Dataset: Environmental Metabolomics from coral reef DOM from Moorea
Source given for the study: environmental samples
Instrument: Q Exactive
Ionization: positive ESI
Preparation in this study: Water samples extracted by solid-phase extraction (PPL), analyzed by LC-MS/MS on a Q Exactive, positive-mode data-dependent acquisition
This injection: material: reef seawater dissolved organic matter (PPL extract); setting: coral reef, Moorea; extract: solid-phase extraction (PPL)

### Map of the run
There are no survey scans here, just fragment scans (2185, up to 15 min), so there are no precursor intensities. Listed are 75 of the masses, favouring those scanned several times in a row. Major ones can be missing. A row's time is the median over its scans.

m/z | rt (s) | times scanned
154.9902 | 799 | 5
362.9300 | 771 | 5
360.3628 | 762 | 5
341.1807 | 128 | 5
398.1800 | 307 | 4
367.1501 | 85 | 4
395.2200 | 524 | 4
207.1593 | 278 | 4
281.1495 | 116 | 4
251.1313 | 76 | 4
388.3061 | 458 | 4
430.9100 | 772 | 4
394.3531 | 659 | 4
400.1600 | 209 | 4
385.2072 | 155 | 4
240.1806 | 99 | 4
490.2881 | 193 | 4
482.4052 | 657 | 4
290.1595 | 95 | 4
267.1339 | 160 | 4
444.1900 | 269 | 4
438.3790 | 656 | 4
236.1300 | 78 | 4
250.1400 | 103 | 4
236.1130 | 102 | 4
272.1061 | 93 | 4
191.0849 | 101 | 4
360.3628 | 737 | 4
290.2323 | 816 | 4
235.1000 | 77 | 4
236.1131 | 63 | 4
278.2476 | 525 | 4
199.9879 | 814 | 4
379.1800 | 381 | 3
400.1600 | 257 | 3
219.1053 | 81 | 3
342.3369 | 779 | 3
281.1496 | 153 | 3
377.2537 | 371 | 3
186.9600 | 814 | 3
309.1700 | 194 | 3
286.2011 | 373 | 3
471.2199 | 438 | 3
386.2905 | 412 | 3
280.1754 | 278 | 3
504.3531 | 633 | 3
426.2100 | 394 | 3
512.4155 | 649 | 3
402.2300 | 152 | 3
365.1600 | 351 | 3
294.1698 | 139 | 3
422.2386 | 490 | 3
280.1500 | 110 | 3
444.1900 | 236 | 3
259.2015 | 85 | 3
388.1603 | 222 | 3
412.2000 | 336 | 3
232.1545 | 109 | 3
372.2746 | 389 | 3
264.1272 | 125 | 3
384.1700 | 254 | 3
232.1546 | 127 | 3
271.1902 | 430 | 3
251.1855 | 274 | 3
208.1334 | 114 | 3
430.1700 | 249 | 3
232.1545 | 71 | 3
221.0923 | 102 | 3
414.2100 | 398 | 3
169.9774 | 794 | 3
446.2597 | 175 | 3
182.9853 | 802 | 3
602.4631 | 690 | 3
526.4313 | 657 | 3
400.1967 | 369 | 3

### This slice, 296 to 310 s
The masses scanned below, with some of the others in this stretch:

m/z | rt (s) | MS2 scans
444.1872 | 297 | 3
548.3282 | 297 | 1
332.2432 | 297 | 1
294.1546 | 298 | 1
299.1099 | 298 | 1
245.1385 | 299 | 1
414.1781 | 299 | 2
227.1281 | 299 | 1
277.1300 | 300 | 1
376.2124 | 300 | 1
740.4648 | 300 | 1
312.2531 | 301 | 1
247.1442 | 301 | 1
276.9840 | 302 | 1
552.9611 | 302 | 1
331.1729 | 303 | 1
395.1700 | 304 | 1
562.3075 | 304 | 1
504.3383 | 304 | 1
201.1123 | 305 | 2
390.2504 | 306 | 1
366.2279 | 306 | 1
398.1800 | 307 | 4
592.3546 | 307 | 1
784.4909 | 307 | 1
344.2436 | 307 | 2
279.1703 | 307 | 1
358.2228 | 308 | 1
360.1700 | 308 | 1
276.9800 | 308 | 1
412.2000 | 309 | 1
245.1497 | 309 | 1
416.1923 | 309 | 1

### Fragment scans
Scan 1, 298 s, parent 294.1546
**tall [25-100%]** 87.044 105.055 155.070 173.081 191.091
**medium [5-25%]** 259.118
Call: Tentatively 3R-[3R-(3R-Hydroxybutyryloxy)-butyryloxy)buteric acid, CC(O)CC(=O)OC(C)CC(=O)OC(C)CC(=O)O (C12H20O7, [M+NH4]+). Estimated probability 0.70. Likely class: Carboxylic acids and derivatives.
Peaks: 87.044 C4H7O2+; 105.055 C4H9O3+; 155.070 C8H11O3+; 173.081 C8H13O4+; 191.091 C8H15O5+; 259.118 C12H19O6+ (loss of H2O + NH3)
Candidates for C12H20O7 [M+NH4]+, with the chance of each: 3R-[3R-(3R-Hydroxybutyryloxy)-butyryloxy)buteric acid, CC(O)CC(=O)OC(C)CC(=O)OC(C)CC(=O)O, p=70%; other, p=30%

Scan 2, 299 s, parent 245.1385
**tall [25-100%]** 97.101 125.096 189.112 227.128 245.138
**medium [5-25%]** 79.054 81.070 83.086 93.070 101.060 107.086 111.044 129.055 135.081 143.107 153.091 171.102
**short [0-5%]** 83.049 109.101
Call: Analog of Diethyl 2-methyl-3-oxosuccinate (CCOC(=O)C(=O)C(C)C(=O)OCC); mass difference +42.0470, +C3H6. Likely C12H20O5, observed as [M+H]+. Treat the relationship as a lead only.
Peaks: 79.054 C6H7+; 81.070 C6H9+; 83.086 C6H11+; 93.070 C7H9+; 97.101 C7H13+; 107.086 C8H11+; 109.101 C8H13+; 125.096 C8H13O+; 129.055 C6H9O3+; 135.081 C9H11O+; 153.091 C9H13O2+ (loss of C3H8O3); 171.102 C9H15O3+ (loss of C3H6O2); 189.112 C9H17O4+ (loss of C3H4O); 245.138 precursor

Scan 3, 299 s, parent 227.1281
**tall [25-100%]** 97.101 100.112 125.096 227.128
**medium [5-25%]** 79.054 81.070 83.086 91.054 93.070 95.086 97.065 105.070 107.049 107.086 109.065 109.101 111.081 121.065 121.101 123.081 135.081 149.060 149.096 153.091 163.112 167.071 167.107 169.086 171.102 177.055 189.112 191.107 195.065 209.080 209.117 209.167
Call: Likely formula C12H18O4 ([M+H]+, ion C12H19O4+). Estimated probability 0.82.
Peaks: 79.054 C6H7+; 81.070 C6H9+; 83.086 C6H11+; 91.054 C7H7+; 93.070 C7H9+; 95.086 C7H11+; 97.065 C6H9O+; 97.101 C7H13+; 105.070 C8H9+; 107.049 C7H7O+; 107.086 C8H11+; 109.065 C7H9O+; 109.101 C8H13+; 111.081 C7H11O+; 121.065 C8H9O+; 121.101 C9H13+; 123.081 C8H11O+; 125.096 C8H13O+; 135.081 C9H11O+ (loss of C3H8O3); 149.060 C9H9O2+; 149.096 C10H13O+ (loss of C2H6O3); 153.091 C9H13O2+ (loss of C3H6O2); 163.112 C11H15O+ (loss of CH2O2 + H2O); 167.071 C9H11O3+ (loss of C3H8O); 167.107 C10H15O2+ (loss of C2H4O2); 169.086 C9H13O3+ (loss of C3H6O); 171.102 C9H15O3+ (loss of C3H4O); 189.112 C9H17O4+ (loss of C3H2); 191.107 C12H15O2+ (loss of 2 H2O); 209.117 C12H17O3+ (loss of H2O); 227.128 precursor

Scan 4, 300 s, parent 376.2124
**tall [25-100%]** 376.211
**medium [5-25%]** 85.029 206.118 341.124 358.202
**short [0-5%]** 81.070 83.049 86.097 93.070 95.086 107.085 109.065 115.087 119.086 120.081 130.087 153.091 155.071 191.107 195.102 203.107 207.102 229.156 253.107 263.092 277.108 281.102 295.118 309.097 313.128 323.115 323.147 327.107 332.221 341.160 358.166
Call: Tentative composition C21H30NO5+. This scan alone may not settle the call. Estimated probability 0.80.
Peaks: 81.070 C6H9+; 83.049 C5H7O+; 85.029 C4H5O2+; 86.097 C5H12N+; 93.070 C7H9+; 95.086 C7H11+; 107.085 C8H11+; 109.065 C7H9O+; 119.086 C9H11+; 120.081 C8H10N+; 130.087 C6H12NO2+; 153.091 C9H13O2+; 155.071 C8H11O3+; 191.107 C12H15O2+; 195.102 C11H15O3+; 203.107 C13H15O2+; 206.118 C12H16NO2+; 207.102 C12H15O3+; 253.107 C13H17O5+; 263.092 C14H15O5+; 277.108 C15H17O5+ (loss of C6H13N); 332.221 C20H30NO3+ (loss of CO2); 358.202 C21H28NO4+ (loss of H2O); 376.211 precursor

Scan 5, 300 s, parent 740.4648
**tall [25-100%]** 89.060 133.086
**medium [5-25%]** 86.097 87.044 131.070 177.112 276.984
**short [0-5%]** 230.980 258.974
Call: Likely HO-PEG16-OH, OCCOCCOCCOCCOCCOCCOCCOCCOCCOCCOCCOCCOCCOCCOCCOCCO (C32H66O17, [M+NH4]+). Estimated probability 0.81.
Peaks: 87.044 C4H7O2+; 89.060 C4H9O2+ (*CCOCCO); 131.070 C6H11O3+; 133.086 C6H13O3+ (*CCOCCOCCO); 177.112 C8H17O4+ (*CCOCCOCCOCCO)
Candidates for C32H66O17 [M+NH4]+, with the chance of each: HO-PEG16-OH, OCCOCCOCCOCCOCCOCCOCCOCCOCCOCCOCCOCCOCCOCCOCCOCCO, p=81%; other, p=19%

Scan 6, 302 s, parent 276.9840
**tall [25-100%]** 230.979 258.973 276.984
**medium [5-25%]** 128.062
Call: Reads as inorganic or metal-containing ion. Estimated probability 0.80.

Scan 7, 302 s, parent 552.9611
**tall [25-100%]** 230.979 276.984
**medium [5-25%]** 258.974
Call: Reads as inorganic or metal-containing ion. Estimated probability 0.80.

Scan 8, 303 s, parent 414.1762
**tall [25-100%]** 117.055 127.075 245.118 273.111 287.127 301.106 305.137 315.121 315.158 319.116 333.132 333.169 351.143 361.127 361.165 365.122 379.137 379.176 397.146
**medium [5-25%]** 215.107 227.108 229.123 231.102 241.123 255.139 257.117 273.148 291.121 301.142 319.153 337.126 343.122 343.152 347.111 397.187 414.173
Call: Ion formula C19H28NO9+; adduct and structure open. This scan alone may not settle the call.

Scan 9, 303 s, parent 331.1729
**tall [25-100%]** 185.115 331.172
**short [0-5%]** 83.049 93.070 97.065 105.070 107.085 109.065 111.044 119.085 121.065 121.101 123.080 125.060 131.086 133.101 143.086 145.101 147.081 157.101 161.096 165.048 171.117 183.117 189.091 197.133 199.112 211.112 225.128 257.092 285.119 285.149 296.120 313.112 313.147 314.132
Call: Likely formula C14H28O7 ([M+Na]+, ion C14H28NaO7+). This ion alone may not settle the call. Estimated probability 0.88.
Peaks: 83.049 C5H7O+; 93.070 C7H9+; 97.065 C6H9O+; 105.070 C8H9+; 107.085 C8H11+; 109.065 C7H9O+; 111.044 C6H7O2+; 119.085 C9H11+; 121.065 C8H9O+; 121.101 C9H13+; 123.080 C8H11O+; 125.060 C7H9O2+; 131.086 C10H11+; 133.101 C10H13+; 143.086 C11H11+; 145.101 C11H13+; 147.081 C10H11O+; 157.101 C12H13+; 161.096 C11H13O+; 171.117 C13H15+; 185.115 C8H18NaO3+; 189.091 C12H13O2+; 331.172 precursor

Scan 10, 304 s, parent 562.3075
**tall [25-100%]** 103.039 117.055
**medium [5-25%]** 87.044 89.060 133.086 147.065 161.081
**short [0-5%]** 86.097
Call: Tentatively COC(=O)COCCOCCOCCOCCOCCOCCOCCOCCOCCOCC(=O)O (C23H44O14, [M+NH4]+). Estimated probability 0.62. Likely class: Carboxylic acids and derivatives.
Peaks: 87.044 C4H7O2+; 89.060 C4H9O2+; 103.039 C4H7O3+; 117.055 C5H9O3+; 133.086 C6H13O3+; 147.065 C6H11O4+; 161.081 C7H13O4+
Candidates for C23H44O14 [M+NH4]+, with the chance of each: COC(=O)COCCOCCOCCOCCOCCOCCOCCOCCOCCOCC(=O)O, p=62%; other, p=38%

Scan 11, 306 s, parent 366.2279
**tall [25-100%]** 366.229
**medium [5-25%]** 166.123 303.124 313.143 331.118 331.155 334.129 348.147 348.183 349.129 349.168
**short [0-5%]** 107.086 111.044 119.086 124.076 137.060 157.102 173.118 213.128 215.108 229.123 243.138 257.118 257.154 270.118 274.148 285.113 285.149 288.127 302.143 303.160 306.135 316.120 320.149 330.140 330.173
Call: By mass alone: 173.118 C9H17O3+, 166.123 C10H16NO+, 157.102 C12H13+, 137.060 C8H9O2+, 124.076 C7H10NO+, 119.086 C9H11+, 111.044 C6H7O2+, 107.086 C8H11+.

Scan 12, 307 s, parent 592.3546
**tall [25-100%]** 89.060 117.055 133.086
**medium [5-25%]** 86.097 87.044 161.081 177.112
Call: Ion formula C25H54NO14+; adduct and structure open. Estimated probability 1.00. Likely class: Carboxylic acids and derivatives.
Peaks: 87.044 C4H7O2+; 89.060 C4H9O2+; 117.055 C5H9O3+; 133.086 C6H13O3+; 161.081 C7H13O4+; 177.112 C8H17O4+

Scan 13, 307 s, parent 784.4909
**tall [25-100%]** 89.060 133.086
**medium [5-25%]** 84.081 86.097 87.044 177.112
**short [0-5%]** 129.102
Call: Likely HO-PEG17-OH, OCCOCCOCCOCCOCCOCCOCCOCCOCCOCCOCCOCCOCCOCCOCCOCCOCCO (C34H70O18, [M+NH4]+). Estimated probability 0.87. Likely class: Organooxygen compounds.
Peaks: 87.044 C4H7O2+; 89.060 C4H9O2+ (*CCOCCO); 133.086 C6H13O3+ (*CCOCCOCCO); 177.112 C8H17O4+ (*CCOCCOCCOCCO)
Candidates for C34H70O18 [M+NH4]+, with the chance of each: HO-PEG17-OH, OCCOCCOCCOCCOCCOCCOCCOCCOCCOCCOCCOCCOCCOCCOCCOCCOCCO, p=87%; other, p=13%

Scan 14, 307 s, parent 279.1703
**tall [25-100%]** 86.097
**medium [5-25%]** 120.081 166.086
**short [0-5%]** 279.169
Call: [M+H]+ of C15H22N2O3; probably H-Leu-Phe-OH, CC(C)CC(N)C(=O)NC(Cc1ccccc1)C(=O)O or a near isomer. Estimated probability 0.74. Likely class: Carboxylic acids and derivatives.
Peaks: 86.097 C5H12N+; 120.081 C8H10N+; 166.086 C9H12NO2+; 279.169 precursor
Candidates for C15H22N2O3 [M+H]+, with the chance of each: H-Leu-Phe-OH, CC(C)CC(N)C(=O)NC(Cc1ccccc1)C(=O)O, p=26%; H-Ile-Phe, CCC(C)C(N)C(=O)NC(Cc1ccccc1)C(=O)O, p=6%; other, p=68%

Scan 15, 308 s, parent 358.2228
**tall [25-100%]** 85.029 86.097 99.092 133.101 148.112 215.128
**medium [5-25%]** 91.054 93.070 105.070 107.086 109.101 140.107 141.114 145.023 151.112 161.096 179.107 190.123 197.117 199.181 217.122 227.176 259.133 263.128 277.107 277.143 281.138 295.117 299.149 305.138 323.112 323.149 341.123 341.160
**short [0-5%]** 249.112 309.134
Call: Likely formula C18H31NO6 ([M+H]+, ion C18H32NO6+). Estimated probability 0.86. Likely class: Fatty Acyls.
Peaks: 85.029 C4H5O2+; 86.097 C5H12N+; 91.054 C7H7+; 93.070 C7H9+; 105.070 C8H9+; 107.086 C8H11+; 109.101 C8H13+; 133.101 C10H13+; 140.107 C8H14NO+; 148.112 C10H14N+; 151.112 C10H15O+; 161.096 C11H13O+; 179.107 C11H15O2+; 190.123 C12H16NO+; 197.117 C11H17O3+; 215.128 C11H19O4+; 259.133 C16H19O3+; 263.128 C15H19O4+; 277.143 C16H21O4+; 281.138 C15H21O5+; 299.149 C15H23O6+ (loss of C3H9N)

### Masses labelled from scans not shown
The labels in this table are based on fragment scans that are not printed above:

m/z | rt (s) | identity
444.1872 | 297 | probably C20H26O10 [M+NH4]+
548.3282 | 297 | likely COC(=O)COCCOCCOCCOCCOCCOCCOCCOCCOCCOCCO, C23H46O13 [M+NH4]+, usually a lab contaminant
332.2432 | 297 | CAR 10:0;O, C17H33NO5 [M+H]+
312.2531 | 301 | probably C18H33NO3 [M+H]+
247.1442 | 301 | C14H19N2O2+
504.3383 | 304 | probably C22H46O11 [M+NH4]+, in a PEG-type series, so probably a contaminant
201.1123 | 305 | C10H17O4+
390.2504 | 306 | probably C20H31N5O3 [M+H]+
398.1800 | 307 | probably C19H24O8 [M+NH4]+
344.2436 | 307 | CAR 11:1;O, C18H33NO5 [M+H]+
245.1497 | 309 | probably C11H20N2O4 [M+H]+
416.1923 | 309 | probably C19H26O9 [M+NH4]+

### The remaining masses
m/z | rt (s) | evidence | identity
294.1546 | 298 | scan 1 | tentatively 3R-[3R-(3R-Hydroxybutyryloxy)-butyryloxy)buteric acid, C12H20O7 [M+NH4]+
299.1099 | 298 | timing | probably [M+Na]+ of the molecule that gives 294.1546 (C12H20O7)
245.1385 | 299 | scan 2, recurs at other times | probably C12H20O5 [M+H]+ (perhaps background, or a peak's tail)
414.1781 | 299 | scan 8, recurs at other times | probably C19H28NO9+ (perhaps background, or a peak's tail)
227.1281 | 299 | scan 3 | probably C12H18O4 [M+H]+
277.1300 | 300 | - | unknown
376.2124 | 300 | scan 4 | tentatively C21H30NO5+
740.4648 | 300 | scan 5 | likely HO-PEG16-OH, C32H66O17 [M+NH4]+, usually a lab contaminant
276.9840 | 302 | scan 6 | probably an inorganic or metal-containing ion
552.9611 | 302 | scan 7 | probably an inorganic or metal-containing ion
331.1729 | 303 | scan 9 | probably C14H28O7 [M+Na]+
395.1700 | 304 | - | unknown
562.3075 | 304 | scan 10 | tentatively COC(=O)COCCOCCOCCOCCOCCOCCOCCOCCOCCOCC(=O)O, C23H44O14 [M+NH4]+, usually a lab contaminant
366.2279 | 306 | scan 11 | unknown
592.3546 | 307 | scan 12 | C25H54NO14+, in a PEG-type series, so probably a contaminant
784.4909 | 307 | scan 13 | likely HO-PEG17-OH, C34H70O18 [M+NH4]+, usually a lab contaminant
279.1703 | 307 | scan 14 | likely H-Leu-Phe-OH or an isomer, C15H22N2O3 [M+H]+
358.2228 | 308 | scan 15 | probably C18H31NO6 [M+H]+
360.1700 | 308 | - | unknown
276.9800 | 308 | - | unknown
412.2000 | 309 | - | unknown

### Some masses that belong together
- At 298 s, 2 masses probably come from one molecule, tentatively 3R-[3R-(3R-Hydroxybutyryloxy)-butyryloxy)buteric acid (C12H20O7): 294.1546 [M+NH4]+ and 299.1099 [M+Na]+.